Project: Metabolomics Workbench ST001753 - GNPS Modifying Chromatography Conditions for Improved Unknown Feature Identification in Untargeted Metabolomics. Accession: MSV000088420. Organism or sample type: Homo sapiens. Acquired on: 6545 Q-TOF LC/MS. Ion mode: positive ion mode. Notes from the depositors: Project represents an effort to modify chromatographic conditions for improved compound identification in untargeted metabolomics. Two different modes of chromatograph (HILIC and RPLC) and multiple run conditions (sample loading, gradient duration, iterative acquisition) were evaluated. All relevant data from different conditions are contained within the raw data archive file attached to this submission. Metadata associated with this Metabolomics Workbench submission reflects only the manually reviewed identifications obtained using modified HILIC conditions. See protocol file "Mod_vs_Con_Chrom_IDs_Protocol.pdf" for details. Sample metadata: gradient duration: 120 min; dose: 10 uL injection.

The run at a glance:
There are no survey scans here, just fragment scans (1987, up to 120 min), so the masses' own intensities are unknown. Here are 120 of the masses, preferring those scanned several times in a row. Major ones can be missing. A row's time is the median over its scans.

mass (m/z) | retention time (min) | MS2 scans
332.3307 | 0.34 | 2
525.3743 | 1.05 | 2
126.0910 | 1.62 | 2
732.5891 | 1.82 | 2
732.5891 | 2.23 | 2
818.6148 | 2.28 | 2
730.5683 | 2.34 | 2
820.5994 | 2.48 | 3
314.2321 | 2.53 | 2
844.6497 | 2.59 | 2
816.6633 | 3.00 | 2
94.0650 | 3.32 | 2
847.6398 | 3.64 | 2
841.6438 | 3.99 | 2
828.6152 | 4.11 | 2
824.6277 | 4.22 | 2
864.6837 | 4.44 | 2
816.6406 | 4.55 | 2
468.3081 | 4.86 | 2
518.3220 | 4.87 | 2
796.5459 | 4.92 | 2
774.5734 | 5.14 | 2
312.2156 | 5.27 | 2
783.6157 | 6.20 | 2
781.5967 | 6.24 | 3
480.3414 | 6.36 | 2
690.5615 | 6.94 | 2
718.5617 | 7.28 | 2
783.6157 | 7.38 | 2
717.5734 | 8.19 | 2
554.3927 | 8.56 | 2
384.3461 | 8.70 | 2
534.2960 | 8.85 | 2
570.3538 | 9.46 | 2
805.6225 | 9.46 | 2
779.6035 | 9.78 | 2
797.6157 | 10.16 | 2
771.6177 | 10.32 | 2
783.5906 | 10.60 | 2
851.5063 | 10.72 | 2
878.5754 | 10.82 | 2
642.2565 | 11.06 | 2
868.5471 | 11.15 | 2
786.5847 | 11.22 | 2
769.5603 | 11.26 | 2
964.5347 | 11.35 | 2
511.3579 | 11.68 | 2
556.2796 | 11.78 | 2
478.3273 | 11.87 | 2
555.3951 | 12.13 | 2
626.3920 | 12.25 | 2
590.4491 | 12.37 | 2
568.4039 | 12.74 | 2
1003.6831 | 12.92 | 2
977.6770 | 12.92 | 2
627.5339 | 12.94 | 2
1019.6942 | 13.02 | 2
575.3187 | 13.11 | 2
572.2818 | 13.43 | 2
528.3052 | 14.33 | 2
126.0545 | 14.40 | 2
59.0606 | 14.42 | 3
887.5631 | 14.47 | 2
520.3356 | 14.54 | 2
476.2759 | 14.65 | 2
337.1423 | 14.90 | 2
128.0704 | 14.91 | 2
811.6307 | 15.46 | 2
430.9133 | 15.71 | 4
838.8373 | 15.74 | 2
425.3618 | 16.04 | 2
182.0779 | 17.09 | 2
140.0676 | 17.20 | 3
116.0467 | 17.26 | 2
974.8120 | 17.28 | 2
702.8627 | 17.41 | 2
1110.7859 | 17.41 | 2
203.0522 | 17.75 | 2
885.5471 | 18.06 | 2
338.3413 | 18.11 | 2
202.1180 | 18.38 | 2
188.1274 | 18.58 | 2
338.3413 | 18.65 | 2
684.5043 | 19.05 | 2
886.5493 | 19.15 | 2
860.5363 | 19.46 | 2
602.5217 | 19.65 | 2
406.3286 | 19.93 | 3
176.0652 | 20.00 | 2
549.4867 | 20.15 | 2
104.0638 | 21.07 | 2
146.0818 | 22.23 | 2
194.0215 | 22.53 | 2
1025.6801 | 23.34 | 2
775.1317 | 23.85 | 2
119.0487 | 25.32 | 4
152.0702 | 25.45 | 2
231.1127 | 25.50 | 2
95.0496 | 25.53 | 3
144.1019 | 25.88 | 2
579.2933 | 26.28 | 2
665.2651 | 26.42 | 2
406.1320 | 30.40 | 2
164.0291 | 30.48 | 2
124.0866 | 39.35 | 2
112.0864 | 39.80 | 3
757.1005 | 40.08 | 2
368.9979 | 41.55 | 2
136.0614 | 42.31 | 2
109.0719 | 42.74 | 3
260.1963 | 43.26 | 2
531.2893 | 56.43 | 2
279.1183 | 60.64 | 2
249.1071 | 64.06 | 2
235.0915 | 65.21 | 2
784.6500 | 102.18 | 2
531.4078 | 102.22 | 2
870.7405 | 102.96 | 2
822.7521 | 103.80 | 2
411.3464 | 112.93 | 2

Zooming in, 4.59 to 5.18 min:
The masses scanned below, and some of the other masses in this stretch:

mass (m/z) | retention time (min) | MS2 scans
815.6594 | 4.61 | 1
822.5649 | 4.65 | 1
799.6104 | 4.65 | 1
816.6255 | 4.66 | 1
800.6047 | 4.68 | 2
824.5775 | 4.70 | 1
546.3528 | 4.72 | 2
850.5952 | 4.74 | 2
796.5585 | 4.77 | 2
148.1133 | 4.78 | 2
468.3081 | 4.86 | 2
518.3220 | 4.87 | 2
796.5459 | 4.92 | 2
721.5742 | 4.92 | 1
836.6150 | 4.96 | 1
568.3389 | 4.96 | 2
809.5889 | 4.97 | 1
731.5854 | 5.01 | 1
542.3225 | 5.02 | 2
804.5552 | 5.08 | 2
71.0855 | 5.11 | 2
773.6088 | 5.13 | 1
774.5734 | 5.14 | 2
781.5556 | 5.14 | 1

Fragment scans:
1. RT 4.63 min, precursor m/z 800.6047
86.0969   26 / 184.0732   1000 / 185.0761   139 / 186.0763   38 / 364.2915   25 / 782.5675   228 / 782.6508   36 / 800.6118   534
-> Ion formula probably C45H85NO8P+.

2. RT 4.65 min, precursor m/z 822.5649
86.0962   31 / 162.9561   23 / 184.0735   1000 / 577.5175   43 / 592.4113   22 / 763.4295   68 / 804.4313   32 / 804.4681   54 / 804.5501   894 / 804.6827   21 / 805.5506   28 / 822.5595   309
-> Likely the lipid PC 38:6;O (C46H80NO9P, [M+H]+).
Assigned peaks: m/z 184.0735 C5H15NO4P+; m/z 577.5175 C37H69O4+; m/z 804.5501 C46H79NO8P+ (H2O lost); m/z 822.5595 C46H81NO9P+ (precursor)

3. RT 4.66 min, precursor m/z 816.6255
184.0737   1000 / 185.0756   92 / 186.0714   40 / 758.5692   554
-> Ion formula probably C47H88NNaO6P+. This ion alone may not settle the call.

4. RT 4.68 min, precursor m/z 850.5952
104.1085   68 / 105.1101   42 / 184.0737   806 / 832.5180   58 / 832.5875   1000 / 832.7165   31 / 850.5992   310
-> Likely the lipid PC 40:6;O (C48H84NO9P, [M+H]+).
Assigned peaks: m/z 184.0737 C5H15NO4P+; m/z 832.5875 C48H83NO8P+ (H2O lost); m/z 850.5992 C48H85NO9P+ (precursor)

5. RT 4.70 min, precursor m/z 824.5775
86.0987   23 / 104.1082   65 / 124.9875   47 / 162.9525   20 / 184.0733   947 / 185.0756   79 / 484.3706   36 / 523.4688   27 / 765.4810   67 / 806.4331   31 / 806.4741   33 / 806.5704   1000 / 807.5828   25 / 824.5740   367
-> Likely the lipid PC 38:5;O (C46H82NO9P, [M+H]+).
Assigned peaks: m/z 184.0733 C5H15NO4P+; m/z 806.5704 C46H81NO8P+ (H2O lost); m/z 824.5740 C46H83NO9P+ (precursor)

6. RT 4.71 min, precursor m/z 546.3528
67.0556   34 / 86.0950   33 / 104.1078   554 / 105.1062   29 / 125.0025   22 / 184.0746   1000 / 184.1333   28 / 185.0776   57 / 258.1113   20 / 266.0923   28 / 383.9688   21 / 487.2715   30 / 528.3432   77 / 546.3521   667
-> Fragments are those of a lysophosphatidylcholine. Mass fits LPC 20:3, C28H52NO7P, as [M+H]+.
Assigned peaks: m/z 104.1078 C5H14NO+; m/z 184.0746 C12H10NO+; m/z 528.3432 C28H51NO6P+ (H2O lost); m/z 546.3521 C28H53NO7P+ (precursor)

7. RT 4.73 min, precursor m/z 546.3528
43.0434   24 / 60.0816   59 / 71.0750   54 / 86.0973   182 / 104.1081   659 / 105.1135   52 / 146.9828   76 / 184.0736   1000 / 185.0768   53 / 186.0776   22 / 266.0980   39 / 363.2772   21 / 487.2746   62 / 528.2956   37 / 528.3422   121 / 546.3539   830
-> The ion is C26H54NNaO7P+. Class: Glycerophospholipids. This ion alone may not settle the call.
Assigned peaks: m/z 60.0816 C3H10N+; m/z 86.0973 C5H12N+; m/z 146.9828 C2H5NaO4P+; m/z 528.3422 C26H52NNaO6P+ (H2O lost); m/z 546.3539 C26H54NNaO7P+ (precursor)

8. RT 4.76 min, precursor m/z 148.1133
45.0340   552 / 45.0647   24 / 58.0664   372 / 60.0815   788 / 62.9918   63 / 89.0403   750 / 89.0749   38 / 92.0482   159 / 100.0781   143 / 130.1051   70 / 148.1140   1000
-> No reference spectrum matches. No formula scored well. Losses from the precursor: C3H9N to 89.0403.

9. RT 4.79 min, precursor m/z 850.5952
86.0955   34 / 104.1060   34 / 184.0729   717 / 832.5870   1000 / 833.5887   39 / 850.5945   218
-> Likely the lipid PC 40:6;O (C48H84NO9P, [M+H]+).
Assigned peaks: m/z 184.0729 C5H15NO4P+; m/z 832.5870 C48H83NO8P+ (H2O lost); m/z 850.5945 C48H85NO9P+ (precursor)

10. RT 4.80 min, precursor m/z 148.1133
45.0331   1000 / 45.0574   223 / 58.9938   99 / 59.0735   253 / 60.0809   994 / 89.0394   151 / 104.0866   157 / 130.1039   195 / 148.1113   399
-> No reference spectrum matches. No formula scored well. Losses from the precursor: H2O to 130.1039, C3H9N to 89.0394. By mass alone: 89.0394 C7H5+.

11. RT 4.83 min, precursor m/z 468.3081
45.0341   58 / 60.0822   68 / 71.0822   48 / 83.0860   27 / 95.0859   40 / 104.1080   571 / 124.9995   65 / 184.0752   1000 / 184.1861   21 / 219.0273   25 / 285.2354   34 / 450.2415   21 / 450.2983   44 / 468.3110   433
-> C22H47NO7P, seen as [M]+: LPC 14:0.
Assigned peaks: m/z 104.1080 C5H14NO+; m/z 124.9995 C2H6O4P+; m/z 184.0752 C12H10NO+; m/z 450.2983 C22H45NO6P+ (H2O lost); m/z 468.3110 C22H47NO7P+ (precursor)

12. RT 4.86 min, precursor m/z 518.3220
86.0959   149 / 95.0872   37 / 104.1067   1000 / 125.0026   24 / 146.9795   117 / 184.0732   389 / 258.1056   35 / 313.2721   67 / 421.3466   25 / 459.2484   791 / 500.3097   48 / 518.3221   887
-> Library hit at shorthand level: LPC 16:0 | C24H50NO7P | [M+Na]+.
Assigned peaks: m/z 86.0959 C5H12N+; m/z 104.1067 C5H14NO+; m/z 313.2721 C19H37O3+; m/z 459.2484 C21H41NaO7P+ (C3H9N lost); m/z 518.3221 C24H50NNaO7P+ (precursor)

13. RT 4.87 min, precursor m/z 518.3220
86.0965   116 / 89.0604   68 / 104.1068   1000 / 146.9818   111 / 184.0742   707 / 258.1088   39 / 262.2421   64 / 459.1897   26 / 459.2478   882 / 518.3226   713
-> Level 3: C24H50NO7P | [M+Na]+ | LPC 16:0 or isomer.
Assigned peaks: m/z 86.0965 C5H12N+; m/z 104.1068 C5H14NO+; m/z 146.9818 C2H5NaO4P+; m/z 459.2478 C21H41NaO7P+ (C3H9N lost); m/z 518.3226 C24H50NNaO7P+ (precursor)

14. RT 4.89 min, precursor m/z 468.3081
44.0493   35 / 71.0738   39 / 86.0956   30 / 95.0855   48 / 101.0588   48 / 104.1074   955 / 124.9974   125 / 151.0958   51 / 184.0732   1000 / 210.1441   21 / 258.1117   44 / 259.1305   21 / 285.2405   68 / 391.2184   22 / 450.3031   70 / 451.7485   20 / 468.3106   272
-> Fragments are those of a lysophosphatidylcholine. Mass fits LPC 14:0, C22H46NO7P, as [M+H]+.
Assigned peaks: m/z 95.0855 C7H11+; m/z 101.0588 C5H9O2+; m/z 104.1074 C5H14NO+; m/z 151.0958 C6H15O4+; m/z 184.0732 C5H15NO4P+; m/z 258.1117 C8H21NO6P+; m/z 285.2405 C17H33O3+; m/z 468.3106 C22H47NO7P+ (precursor)

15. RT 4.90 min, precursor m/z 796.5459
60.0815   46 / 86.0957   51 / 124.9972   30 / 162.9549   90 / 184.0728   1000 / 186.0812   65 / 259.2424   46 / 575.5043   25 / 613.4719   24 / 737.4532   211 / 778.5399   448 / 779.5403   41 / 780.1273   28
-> Likely the lipid PC 36:5;O (C44H78NO9P, [M+H]+).
Assigned peaks: m/z 60.0815 C3H10N+; m/z 86.0957 C5H12N+; m/z 184.0728 C5H15NO4P+; m/z 259.2424 C19H31+; m/z 778.5399 C44H77NO8P+ (H2O lost)

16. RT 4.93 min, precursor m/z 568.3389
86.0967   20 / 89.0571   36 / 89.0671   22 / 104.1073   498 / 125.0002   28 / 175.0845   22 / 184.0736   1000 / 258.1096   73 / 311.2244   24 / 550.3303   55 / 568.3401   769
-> [M+H]+ of LPC 22:6, C30H50NO7P (rule-based lipid annotation).
Assigned peaks: m/z 104.1073 C5H14NO+; m/z 184.0736 C5H15NO4P+; m/z 258.1096 C8H21NO6P+; m/z 550.3303 C30H49NO6P+ (H2O lost); m/z 568.3401 C30H51NO7P+ (precursor)

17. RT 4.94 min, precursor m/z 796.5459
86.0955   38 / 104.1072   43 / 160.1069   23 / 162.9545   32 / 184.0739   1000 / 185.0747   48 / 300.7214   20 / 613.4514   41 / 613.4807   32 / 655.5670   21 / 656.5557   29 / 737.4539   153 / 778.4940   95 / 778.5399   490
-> Likely the lipid PC 36:5;O (C44H78NO9P, [M+H]+).
Assigned peaks: m/z 104.1072 C5H14NO+; m/z 184.0739 C5H15NO4P+; m/z 778.5399 C44H77NO8P+ (H2O lost)

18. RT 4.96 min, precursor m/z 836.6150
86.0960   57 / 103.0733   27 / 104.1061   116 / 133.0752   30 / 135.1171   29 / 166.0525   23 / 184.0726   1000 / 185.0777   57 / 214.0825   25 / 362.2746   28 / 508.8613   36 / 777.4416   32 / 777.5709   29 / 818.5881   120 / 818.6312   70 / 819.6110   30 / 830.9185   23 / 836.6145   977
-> PC 40:5, C48H86NO8P, [M+H]+; phosphatidylcholine by its class-specific fragments.
Assigned peaks: m/z 86.0960 C5H12N+; m/z 104.1061 C5H14NO+; m/z 184.0726 C5H15NO4P+; m/z 836.6145 C48H87NO8P+ (precursor)

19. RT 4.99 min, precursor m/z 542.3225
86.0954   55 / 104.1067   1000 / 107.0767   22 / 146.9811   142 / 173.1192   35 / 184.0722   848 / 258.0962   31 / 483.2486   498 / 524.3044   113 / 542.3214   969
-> Likely the lipid LPC 20:5 (C28H48NO7P, [M+H]+).
Assigned peaks: m/z 86.0954 C5H12N+; m/z 104.1067 C5H14NO+; m/z 184.0722 C5H15NO4P+; m/z 483.2486 C25H40O7P+ (C3H9N lost); m/z 542.3214 C28H49NO7P+ (precursor)

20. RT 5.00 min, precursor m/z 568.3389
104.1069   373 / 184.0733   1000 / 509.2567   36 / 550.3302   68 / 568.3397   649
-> Level 3: LPC 22:6 | C30H50NO7P | [M+H]+.
Assigned peaks: m/z 104.1069 C5H14NO+; m/z 184.0733 C5H15NO4P+; m/z 550.3302 C30H49NO6P+ (H2O lost); m/z 568.3397 C30H51NO7P+ (precursor)

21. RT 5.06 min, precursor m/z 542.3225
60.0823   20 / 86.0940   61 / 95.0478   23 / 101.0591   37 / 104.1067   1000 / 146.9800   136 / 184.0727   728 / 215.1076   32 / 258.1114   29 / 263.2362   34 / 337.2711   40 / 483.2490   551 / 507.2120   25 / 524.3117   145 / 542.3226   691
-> Likely the lipid LPC 20:5 (C28H48NO7P, [M+H]+).
Assigned peaks: m/z 104.1067 C5H14NO+; m/z 184.0727 C5H15NO4P+; m/z 483.2490 C25H40O7P+ (C3H9N lost); m/z 524.3117 C28H47NO6P+ (H2O lost); m/z 542.3226 C28H49NO7P+ (precursor)

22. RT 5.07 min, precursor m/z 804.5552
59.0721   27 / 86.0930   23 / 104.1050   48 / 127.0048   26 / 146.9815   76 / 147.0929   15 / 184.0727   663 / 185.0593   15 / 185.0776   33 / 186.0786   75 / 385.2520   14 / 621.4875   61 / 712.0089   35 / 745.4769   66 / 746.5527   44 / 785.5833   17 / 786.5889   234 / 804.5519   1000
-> Likely the lipid PC 38:7 (C46H78NO8P, [M+H]+).
Assigned peaks: m/z 184.0727 C5H15NO4P+; m/z 745.4769 C43H70O8P+ (C3H9N lost); m/z 804.5519 C46H79NO8P+ (precursor)

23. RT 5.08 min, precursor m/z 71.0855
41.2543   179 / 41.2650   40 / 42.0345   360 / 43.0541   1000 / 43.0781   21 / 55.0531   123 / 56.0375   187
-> The ion is C5H11+.
Assigned peaks: m/z 43.0541 C3H7+ (C2H4 lost)

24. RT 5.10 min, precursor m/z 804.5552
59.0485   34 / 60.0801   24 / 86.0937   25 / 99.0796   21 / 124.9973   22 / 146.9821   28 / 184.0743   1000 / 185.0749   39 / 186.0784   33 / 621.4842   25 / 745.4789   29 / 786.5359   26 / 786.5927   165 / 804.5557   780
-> Likely the lipid PC 38:7 (C46H78NO8P, [M+H]+). A better scan would help confirm this.
Assigned peaks: m/z 184.0743 C5H15NO4P+; m/z 804.5557 C46H79NO8P+ (precursor)

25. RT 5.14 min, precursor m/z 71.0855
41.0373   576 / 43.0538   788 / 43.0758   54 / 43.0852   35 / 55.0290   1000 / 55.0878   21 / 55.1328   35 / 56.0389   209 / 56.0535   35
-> The ion is C5H11+.

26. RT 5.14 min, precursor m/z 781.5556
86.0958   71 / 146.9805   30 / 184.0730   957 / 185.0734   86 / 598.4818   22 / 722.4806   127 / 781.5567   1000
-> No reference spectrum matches. No formula scored well. Losses from the precursor: C3H9N to 722.4806. By mass alone: 86.0958 C5H12N+.

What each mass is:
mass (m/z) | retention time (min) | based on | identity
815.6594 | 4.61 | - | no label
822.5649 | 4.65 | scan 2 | likely PC 38:6;O, C46H80NO9P [M+H]+
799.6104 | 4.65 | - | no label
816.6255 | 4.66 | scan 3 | tentatively C47H88NNaO6P+
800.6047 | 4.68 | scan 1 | perhaps an isotope peak of C45H85NO8P+
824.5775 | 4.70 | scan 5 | likely PC 38:5;O, C46H82NO9P [M+H]+
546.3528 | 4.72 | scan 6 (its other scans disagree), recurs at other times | LPC 20:3, C28H52NO7P [M+H]+ (perhaps background, or a peak's tail)
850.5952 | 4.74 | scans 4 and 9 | likely PC 40:6;O, C48H84NO9P [M+H]+
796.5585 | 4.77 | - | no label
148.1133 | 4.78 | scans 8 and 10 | no label
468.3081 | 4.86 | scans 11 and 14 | putatively LPC 14:0, C22H47NO7P [M]+
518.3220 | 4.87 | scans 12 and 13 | putatively LPC 16:0, C24H50NO7P [M+Na]+
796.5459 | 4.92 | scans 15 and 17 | likely PC 36:5;O, C44H78NO9P [M+H]+
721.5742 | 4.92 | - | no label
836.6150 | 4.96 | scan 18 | PC 40:5, C48H86NO8P [M+H]+
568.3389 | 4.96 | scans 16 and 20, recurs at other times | LPC 22:6, C30H50NO7P [M+H]+ (perhaps background, or a peak's tail)
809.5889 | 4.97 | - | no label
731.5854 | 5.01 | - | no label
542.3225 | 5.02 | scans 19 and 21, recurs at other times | likely LPC 20:5, C28H48NO7P [M+H]+ (perhaps background, or a peak's tail)
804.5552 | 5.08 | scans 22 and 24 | likely PC 38:7, C46H78NO8P [M+H]+
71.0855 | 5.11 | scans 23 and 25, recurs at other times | C5H11+ (perhaps background, or a peak's tail)
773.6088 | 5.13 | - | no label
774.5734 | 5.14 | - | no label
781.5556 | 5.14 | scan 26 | no label